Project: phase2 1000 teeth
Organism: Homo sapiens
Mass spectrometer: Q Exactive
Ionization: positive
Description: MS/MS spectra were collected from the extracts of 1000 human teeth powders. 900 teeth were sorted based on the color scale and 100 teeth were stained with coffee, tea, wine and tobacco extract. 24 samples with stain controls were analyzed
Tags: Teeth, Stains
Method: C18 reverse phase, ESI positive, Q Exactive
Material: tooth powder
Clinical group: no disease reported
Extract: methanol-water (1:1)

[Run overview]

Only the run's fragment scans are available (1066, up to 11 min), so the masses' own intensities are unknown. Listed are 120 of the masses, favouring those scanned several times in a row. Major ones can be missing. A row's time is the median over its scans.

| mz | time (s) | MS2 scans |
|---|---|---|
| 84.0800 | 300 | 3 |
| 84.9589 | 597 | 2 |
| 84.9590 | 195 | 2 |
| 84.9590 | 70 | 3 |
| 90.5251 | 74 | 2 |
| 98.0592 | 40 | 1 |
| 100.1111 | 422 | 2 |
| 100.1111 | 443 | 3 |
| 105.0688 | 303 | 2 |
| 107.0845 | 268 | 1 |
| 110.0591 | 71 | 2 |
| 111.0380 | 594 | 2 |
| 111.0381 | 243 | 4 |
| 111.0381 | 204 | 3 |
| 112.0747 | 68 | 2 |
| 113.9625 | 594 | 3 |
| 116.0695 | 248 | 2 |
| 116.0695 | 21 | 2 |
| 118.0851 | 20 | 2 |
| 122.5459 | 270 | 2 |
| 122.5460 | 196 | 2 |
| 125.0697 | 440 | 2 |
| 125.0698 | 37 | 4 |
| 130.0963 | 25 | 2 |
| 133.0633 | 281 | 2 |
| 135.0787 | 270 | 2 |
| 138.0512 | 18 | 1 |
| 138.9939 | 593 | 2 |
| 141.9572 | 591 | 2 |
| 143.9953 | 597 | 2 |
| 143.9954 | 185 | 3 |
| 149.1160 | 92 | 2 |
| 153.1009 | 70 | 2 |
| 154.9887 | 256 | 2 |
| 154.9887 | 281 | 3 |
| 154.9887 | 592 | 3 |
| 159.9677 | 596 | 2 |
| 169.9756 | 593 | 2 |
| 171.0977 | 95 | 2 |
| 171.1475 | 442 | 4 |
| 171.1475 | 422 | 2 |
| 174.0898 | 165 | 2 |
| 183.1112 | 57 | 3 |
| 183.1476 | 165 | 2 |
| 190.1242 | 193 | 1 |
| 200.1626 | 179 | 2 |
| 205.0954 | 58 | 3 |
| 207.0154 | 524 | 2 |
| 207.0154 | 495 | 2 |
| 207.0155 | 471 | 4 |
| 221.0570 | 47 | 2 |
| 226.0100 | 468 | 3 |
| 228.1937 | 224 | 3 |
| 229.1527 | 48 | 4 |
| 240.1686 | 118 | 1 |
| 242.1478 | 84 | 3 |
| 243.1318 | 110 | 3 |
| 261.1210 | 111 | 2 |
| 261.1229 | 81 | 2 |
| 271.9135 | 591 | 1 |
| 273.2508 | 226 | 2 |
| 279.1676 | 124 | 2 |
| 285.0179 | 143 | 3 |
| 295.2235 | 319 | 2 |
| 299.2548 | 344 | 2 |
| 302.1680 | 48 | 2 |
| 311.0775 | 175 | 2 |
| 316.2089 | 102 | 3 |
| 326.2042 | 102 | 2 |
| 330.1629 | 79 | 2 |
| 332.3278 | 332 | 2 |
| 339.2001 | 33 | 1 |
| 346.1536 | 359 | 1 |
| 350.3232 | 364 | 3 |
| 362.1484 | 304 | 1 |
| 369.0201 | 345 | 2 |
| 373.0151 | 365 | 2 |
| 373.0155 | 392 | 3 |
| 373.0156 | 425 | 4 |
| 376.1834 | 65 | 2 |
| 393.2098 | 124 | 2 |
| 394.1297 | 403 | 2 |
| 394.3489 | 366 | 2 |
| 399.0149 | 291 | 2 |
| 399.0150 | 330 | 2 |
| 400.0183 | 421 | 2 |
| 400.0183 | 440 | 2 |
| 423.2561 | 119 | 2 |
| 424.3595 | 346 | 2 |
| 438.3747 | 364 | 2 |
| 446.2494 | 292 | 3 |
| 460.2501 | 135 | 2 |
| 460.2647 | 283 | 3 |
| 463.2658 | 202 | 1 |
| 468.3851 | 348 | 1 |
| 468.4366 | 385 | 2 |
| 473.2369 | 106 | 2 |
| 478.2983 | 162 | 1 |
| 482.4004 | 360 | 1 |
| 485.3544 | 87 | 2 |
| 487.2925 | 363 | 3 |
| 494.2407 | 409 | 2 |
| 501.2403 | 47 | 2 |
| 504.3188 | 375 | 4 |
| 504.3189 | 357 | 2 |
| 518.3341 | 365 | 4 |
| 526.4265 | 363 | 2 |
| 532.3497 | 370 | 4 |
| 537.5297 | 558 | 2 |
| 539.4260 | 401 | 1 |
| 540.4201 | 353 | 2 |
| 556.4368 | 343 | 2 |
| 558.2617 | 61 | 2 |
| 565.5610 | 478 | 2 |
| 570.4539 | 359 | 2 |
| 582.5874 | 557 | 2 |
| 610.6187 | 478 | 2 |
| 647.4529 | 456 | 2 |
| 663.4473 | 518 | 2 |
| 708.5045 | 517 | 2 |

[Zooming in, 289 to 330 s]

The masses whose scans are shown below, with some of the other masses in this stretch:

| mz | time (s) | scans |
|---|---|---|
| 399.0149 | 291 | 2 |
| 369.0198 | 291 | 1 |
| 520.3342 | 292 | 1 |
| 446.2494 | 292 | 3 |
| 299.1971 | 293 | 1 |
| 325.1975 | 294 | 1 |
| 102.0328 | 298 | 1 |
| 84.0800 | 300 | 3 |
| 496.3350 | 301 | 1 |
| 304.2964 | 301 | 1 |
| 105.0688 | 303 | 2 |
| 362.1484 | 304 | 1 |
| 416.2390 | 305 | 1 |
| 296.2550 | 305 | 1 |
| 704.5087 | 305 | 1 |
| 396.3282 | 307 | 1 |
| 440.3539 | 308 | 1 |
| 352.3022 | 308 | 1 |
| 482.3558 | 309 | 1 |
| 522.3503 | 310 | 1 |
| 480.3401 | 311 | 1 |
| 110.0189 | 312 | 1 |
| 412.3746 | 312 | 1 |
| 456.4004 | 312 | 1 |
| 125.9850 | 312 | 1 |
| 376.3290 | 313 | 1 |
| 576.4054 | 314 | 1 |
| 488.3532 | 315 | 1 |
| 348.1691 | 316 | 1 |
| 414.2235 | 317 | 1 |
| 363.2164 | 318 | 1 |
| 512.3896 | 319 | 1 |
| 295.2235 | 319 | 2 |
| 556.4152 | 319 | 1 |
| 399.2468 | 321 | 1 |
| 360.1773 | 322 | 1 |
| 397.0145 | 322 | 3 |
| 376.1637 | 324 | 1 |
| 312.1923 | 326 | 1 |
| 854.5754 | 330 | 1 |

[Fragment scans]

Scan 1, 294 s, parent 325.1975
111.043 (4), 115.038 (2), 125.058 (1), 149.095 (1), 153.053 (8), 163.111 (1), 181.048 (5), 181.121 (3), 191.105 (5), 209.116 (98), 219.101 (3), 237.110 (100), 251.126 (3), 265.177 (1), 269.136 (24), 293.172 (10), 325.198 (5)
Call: C18H29O5+; most likely C18H28O5 as [M+H]+. No structure assigned.
Annotated peaks:
- 111.043 C6H7O2+
- 153.053 C8H9O3+
- 181.048 C9H9O4+
- 191.105 C12H15O2+
- 209.116 C12H17O3+
- 237.110 C13H17O4+
- 269.136 C14H21O5+
- 293.172 C17H25O4+
- 325.198 precursor

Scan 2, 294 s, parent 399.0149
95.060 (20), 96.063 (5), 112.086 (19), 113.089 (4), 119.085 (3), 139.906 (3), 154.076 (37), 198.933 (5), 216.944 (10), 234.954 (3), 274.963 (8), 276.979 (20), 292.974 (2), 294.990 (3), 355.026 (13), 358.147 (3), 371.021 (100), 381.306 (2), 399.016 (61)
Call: Formula candidates: C15H16BrN2O6+ 0.49. Losses from the precursor: CO to 371.021, CO2 to 355.026. Low-mass fragments fit 112.086 C5H10N3+, 95.060 C5H7N2+.

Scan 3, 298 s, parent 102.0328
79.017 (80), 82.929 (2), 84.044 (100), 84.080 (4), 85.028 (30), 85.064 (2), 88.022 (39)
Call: Unassigned.

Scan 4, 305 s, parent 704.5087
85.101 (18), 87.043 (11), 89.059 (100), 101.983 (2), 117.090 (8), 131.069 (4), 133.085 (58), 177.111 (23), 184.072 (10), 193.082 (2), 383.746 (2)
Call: [M+NH4]+ of C34H70O13; a weak lead is CCCCCCCCCCOCCOCCOCCOCCOCCOCCOCCOCCOCCOCCOCCOCCO or something close to it. Likely class: Organooxygen compounds.
Annotated peaks:
- 85.101 C6H13+
- 87.043 C4H7O2+
- 89.059 C4H9O2+
- 117.090 C6H13O2+
- 133.085 C6H13O3+
- 177.111 C8H17O4+

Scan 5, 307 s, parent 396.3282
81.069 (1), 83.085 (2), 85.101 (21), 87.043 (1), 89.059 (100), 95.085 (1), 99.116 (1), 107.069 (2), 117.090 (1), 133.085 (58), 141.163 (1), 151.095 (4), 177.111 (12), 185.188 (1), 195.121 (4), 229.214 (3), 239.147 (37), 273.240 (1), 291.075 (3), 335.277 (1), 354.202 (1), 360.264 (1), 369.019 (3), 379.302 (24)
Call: [M+NH4]+ of C20H42O6; a weak lead is 2-[2-[2-[2-(2-decoxyethoxy)ethoxy]ethoxy]ethoxy]ethanol, CCCCCCCCCCOCCOCCOCCOCCOCCO or something close to it. Likely class: Organooxygen compounds.
Annotated peaks:
- 85.101 C6H13+
- 89.059 C4H9O2+
- 133.085 C6H13O3+
- 151.095 C6H15O4+
- 177.111 C8H17O4+
- 239.147 C10H23O6+
- 379.302 C20H43O6+

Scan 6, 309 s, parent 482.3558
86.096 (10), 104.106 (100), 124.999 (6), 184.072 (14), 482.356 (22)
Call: Probably LPC O-16:0, C24H52NO6P, as [M+H]+.
Annotated peaks:
- 86.096 C5H12N+
- 104.106 C5H14NO+
- 124.999 C2H6O4P+
- 184.072 C5H15NO4P+
- 482.356 precursor

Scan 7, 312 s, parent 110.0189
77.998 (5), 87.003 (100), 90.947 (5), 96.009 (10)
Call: Likely inorganic or metal-containing ion.

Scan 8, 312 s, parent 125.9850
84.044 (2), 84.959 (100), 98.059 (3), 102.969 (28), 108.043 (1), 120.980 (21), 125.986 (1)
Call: Probably not a sample metabolite as such: calcium adduct ion, CaC3H4NO2+.

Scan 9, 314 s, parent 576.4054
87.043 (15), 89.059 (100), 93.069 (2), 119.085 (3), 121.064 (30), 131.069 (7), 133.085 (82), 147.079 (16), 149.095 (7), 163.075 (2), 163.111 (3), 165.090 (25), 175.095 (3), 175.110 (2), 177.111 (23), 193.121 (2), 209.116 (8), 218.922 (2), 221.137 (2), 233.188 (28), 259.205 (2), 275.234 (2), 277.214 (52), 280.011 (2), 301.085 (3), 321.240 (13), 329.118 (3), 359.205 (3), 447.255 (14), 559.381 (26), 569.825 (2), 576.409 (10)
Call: [M+NH4]+ of C30H54O9; best candidate, uncertain: Anapoe-X-114, CC(C)(C)CC(C)(C)c1ccc(OCCOCCOCCOCCOCCOCCOCCOCCO)cc1.
Ranked candidates for C30H54O9 [M+NH4]+:
- 0.53 Anapoe-X-114, CC(C)(C)CC(C)(C)c1ccc(OCCOCCOCCOCCOCCOCCOCCOCCO)cc1
- 0.11 CCCCCCCCc1ccc(OCCOCCOCCOCCOCCOCCOCCOCCO)cc1
- 0.36 other
Annotated peaks:
- 87.043 C4H7O2+
- 89.059 C4H9O2+
- 121.064 C8H9O+
- 131.069 C6H11O3+
- 133.085 C6H13O3+
- 147.079 C10H11O+
- 149.095 C10H13O+
- 165.090 C10H13O2+
- 177.111 C8H17O4+
- 209.116 C12H17O3+
- 233.188 C16H25O+
- 277.214 C18H29O2+
- 447.255 C22H39O9+
- 576.409 precursor

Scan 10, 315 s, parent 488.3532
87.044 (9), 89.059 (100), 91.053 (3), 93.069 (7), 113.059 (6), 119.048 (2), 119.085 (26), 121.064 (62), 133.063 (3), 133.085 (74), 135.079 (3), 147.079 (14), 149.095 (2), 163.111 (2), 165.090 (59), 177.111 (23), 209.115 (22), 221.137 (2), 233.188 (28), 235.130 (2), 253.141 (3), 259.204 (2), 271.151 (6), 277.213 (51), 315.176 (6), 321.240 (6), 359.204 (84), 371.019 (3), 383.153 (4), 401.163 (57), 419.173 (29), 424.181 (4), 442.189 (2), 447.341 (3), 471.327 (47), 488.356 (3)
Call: Likely CC(C)(C)CC(C)(C)c1ccc(OCCOCCOCCOCCOCCOCCO)cc1 (C26H46O7, [M+NH4]+).
Ranked candidates for C26H46O7 [M+NH4]+:
- 0.74 CC(C)(C)CC(C)(C)c1ccc(OCCOCCOCCOCCOCCOCCO)cc1
- 0.26 other
Annotated peaks:
- 87.044 C4H7O2+
- 93.069 C7H9+
- 113.059 C6H9O2+
- 119.085 C9H11+
- 121.064 C8H9O+
- 147.079 C10H11O+
- 165.090 C10H13O2+
- 209.115 C12H17O3+
- 233.188 C16H25O+ (*CCOc1ccc(C(C)(C)CC(C)(C)C)cc1)
- 359.204 C18H31O7+ (*c1ccc(OCCOCCOCCOCCOCCOCCO)cc1)
- 471.327 C26H47O7+
- 488.356 precursor

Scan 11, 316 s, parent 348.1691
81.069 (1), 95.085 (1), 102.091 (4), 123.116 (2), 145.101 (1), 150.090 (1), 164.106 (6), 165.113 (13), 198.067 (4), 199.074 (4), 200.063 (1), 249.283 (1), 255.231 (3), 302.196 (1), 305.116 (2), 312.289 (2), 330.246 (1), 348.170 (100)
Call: Formula candidates: C19H27NO3P+ 0.20; C20H27ClNO2+ 0.16. Low-mass fragments fit 164.106 C10H14NO+, 150.090 C9H12NO+, 123.116 C9H15+, 102.091 C5H12NO+, 95.085 C7H11+, 81.069 C6H9+.

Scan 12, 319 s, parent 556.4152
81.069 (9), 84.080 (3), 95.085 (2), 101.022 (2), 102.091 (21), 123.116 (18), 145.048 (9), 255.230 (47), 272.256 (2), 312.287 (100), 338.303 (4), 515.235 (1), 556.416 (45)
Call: C31H58NO7+; most likely C31H57NO7 as [M+H]+. No structure assigned.
Ranked candidates for C31H57NO7 [M+H]+:
- 0.18 CCCCCCCCCCCCCC(=O)OCCN1C(C)(C)CC(OC(=O)CCC(=O)OCCO)CC1(C)C (in silico)
- 0.82 other
Annotated peaks:
- 81.069 C6H9+
- 102.091 C5H12NO+
- 123.116 C9H15+
- 145.048 C6H9O4+
- 255.230 C16H31O2+
- 312.287 C19H38NO2+
- 338.303 C21H40NO2+
- 556.416 precursor

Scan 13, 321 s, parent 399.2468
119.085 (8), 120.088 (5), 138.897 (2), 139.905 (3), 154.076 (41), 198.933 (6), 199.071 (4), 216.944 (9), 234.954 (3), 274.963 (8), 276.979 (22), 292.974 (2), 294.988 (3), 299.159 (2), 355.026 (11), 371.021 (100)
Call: Tentative composition C18H40O7P+. Much of the strong signal is not assigned to this ion.

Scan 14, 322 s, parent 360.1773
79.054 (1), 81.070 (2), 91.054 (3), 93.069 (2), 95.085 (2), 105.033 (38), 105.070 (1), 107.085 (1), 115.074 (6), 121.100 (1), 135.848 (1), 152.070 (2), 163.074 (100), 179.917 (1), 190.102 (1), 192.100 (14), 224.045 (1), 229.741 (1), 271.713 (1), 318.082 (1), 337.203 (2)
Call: [M+NH4]+ of C20H22O5; best candidate, uncertain: Di(propylene glycol) dibenzoate, CC(COCC(C)OC(=O)c1ccccc1)OC(=O)c1ccccc1. Likely class: Benzene and substituted derivatives.
Ranked candidates for C20H22O5 [M+NH4]+:
- 0.60 Di(propylene glycol) dibenzoate, CC(COCC(C)OC(=O)c1ccccc1)OC(=O)c1ccccc1
- 0.14 2-(2-benzoyloxypropoxy)propyl benzoate, CC(COC(=O)c1ccccc1)OCC(C)OC(=O)c1ccccc1
- 0.06 2-(1-benzoyloxypropan-2-yloxy)propyl benzoate, CC(COC(=O)c1ccccc1)OC(C)COC(=O)c1ccccc1
- 0.04 3-(3-benzoyloxypropoxy)propyl benzoate, O=C(OCCCOCCCOC(=O)c1ccccc1)c1ccccc1
- 0.16 other
Annotated peaks:
- 105.033 C7H5O+
- 115.074 C6H11O2+
- 163.074 C10H11O2+
- 192.100 C11H14NO2+

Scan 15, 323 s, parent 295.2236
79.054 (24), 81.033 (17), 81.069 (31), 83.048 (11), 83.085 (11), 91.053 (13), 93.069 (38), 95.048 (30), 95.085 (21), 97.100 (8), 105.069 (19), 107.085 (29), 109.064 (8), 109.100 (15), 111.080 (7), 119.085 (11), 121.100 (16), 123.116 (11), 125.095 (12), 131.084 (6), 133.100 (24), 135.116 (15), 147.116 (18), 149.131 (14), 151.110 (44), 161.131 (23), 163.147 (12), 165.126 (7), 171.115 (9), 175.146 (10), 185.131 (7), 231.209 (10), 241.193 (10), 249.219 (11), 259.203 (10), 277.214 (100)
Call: Tentatively the lipid FA 18:3;O (C18H30O3, [M+H]+).
Annotated peaks:
- 79.054 C6H7+
- 81.033 C5H5O+
- 81.069 C6H9+
- 83.048 C5H7O+
- 83.085 C6H11+
- 91.053 C7H7+
- 93.069 C7H9+
- 95.048 C6H7O+
- 95.085 C7H11+
- 97.100 C7H13+
- 105.069 C8H9+
- 107.085 C8H11+
- 109.064 C7H9O+
- 109.100 C8H13+
- 111.080 C7H11O+
- 119.085 C9H11+
- 121.100 C9H13+
- 123.116 C9H15+
- 125.095 C8H13O+
- 131.084 C10H11+
- 133.100 C10H13+
- 135.116 C10H15+
- 147.116 C11H15+
- 149.131 C11H17+
- 151.110 C10H15O+
- 161.131 C12H17+
- 163.147 C12H19+
- 165.126 C11H17O+
- 175.146 C13H19+
- 231.209 C17H27+
- 241.193 C18H25+
- 249.219 C17H29O+
- 259.203 C18H27O+
- 277.214 C18H29O2+

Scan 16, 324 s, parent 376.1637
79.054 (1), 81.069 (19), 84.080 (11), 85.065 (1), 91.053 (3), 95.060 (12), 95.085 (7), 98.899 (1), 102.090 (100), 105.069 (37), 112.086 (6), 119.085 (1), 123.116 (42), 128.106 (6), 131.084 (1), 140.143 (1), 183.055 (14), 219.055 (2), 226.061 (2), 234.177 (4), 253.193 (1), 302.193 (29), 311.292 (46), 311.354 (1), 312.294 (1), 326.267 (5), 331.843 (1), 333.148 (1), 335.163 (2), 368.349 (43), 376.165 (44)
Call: C21H27ClNO3+; most likely C21H26ClNO3 as [M+H]+. No structure assigned. Likely class: Prenol lipids. This scan alone may not settle the call.
Annotated peaks:
- 81.069 C6H9+
- 84.080 C5H10N+
- 95.085 C7H11+
- 102.090 C5H12NO+
- 105.069 C8H9+
- 123.116 C9H15+
- 128.106 C7H14NO+
- 183.055 C10H12ClO+
- 376.165 precursor

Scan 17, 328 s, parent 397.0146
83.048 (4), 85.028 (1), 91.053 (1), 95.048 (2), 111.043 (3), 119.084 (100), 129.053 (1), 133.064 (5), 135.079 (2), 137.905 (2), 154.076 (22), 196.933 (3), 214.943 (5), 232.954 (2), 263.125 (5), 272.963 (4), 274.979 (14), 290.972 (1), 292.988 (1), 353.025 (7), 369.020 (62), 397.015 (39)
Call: Formula candidates: C19H14BrN2O3+ 0.43. Losses from the precursor: CO to 369.020. Low-mass fragments fit 119.084 C9H11+.

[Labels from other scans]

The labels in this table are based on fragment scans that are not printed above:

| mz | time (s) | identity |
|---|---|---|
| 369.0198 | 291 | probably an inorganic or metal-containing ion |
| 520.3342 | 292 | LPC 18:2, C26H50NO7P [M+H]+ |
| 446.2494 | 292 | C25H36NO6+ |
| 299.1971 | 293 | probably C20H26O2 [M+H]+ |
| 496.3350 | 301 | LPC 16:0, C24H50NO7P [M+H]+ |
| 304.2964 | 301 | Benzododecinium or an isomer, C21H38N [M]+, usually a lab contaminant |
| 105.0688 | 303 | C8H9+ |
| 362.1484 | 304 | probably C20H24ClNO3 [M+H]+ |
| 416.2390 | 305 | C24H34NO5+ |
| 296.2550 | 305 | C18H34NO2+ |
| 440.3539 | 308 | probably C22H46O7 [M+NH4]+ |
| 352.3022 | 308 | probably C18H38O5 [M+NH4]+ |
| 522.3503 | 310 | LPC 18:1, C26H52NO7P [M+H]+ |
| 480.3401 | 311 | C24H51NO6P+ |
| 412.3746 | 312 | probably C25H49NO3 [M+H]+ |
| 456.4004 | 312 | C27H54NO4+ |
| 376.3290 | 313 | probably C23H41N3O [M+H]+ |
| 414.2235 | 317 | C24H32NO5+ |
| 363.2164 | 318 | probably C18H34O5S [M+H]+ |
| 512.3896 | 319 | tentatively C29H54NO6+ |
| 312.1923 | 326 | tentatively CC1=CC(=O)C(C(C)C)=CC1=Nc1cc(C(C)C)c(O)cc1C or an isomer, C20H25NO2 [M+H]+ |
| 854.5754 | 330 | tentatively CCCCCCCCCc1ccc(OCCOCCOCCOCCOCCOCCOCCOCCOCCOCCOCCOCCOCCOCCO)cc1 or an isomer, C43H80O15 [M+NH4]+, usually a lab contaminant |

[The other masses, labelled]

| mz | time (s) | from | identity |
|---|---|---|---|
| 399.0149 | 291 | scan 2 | unknown |
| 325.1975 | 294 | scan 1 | probably C18H28O5 [M+H]+ |
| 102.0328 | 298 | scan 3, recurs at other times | unknown (perhaps background, or a peak's tail) |
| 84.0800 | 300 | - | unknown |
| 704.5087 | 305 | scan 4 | tentatively CCCCCCCCCCOCCOCCOCCOCCOCCOCCOCCOCCOCCOCCOCCOCCO or an isomer, C34H70O13 [M+NH4]+, usually a lab contaminant |
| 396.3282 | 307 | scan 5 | tentatively 2-[2-[2-[2-(2-decoxyethoxy)ethoxy]ethoxy]ethoxy]ethanol or an isomer, C20H42O6 [M+NH4]+, usually a lab contaminant |
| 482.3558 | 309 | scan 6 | likely LPC O-16:0, C24H52NO6P [M+H]+ |
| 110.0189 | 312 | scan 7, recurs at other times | probably an inorganic or metal-containing ion (perhaps background, or a peak's tail) |
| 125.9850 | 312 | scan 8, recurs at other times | probably a calcium adduct ion (perhaps background, or a peak's tail) |
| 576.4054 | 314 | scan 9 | tentatively Anapoe-X-114, C30H54O9 [M+NH4]+, usually a lab contaminant |
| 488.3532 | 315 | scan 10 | likely CC(C)(C)CC(C)(C)c1ccc(OCCOCCOCCOCCOCCOCCO)cc1, C26H46O7 [M+NH4]+, usually a lab contaminant |
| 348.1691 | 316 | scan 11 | unknown |
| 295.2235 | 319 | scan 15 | tentatively FA 18:3;O, C18H30O3 [M+H]+ |
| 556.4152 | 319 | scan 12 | probably C31H57NO7 [M+H]+ |
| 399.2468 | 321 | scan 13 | tentatively C18H40O7P+ (the spectrum may be mixed) |
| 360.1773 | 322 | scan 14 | tentatively Di(propylene glycol) dibenzoate, C20H22O5 [M+NH4]+, usually a lab contaminant |
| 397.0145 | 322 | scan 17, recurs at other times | unknown (perhaps background, or a peak's tail) |
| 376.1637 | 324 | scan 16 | probably C21H26ClNO3 [M+H]+ |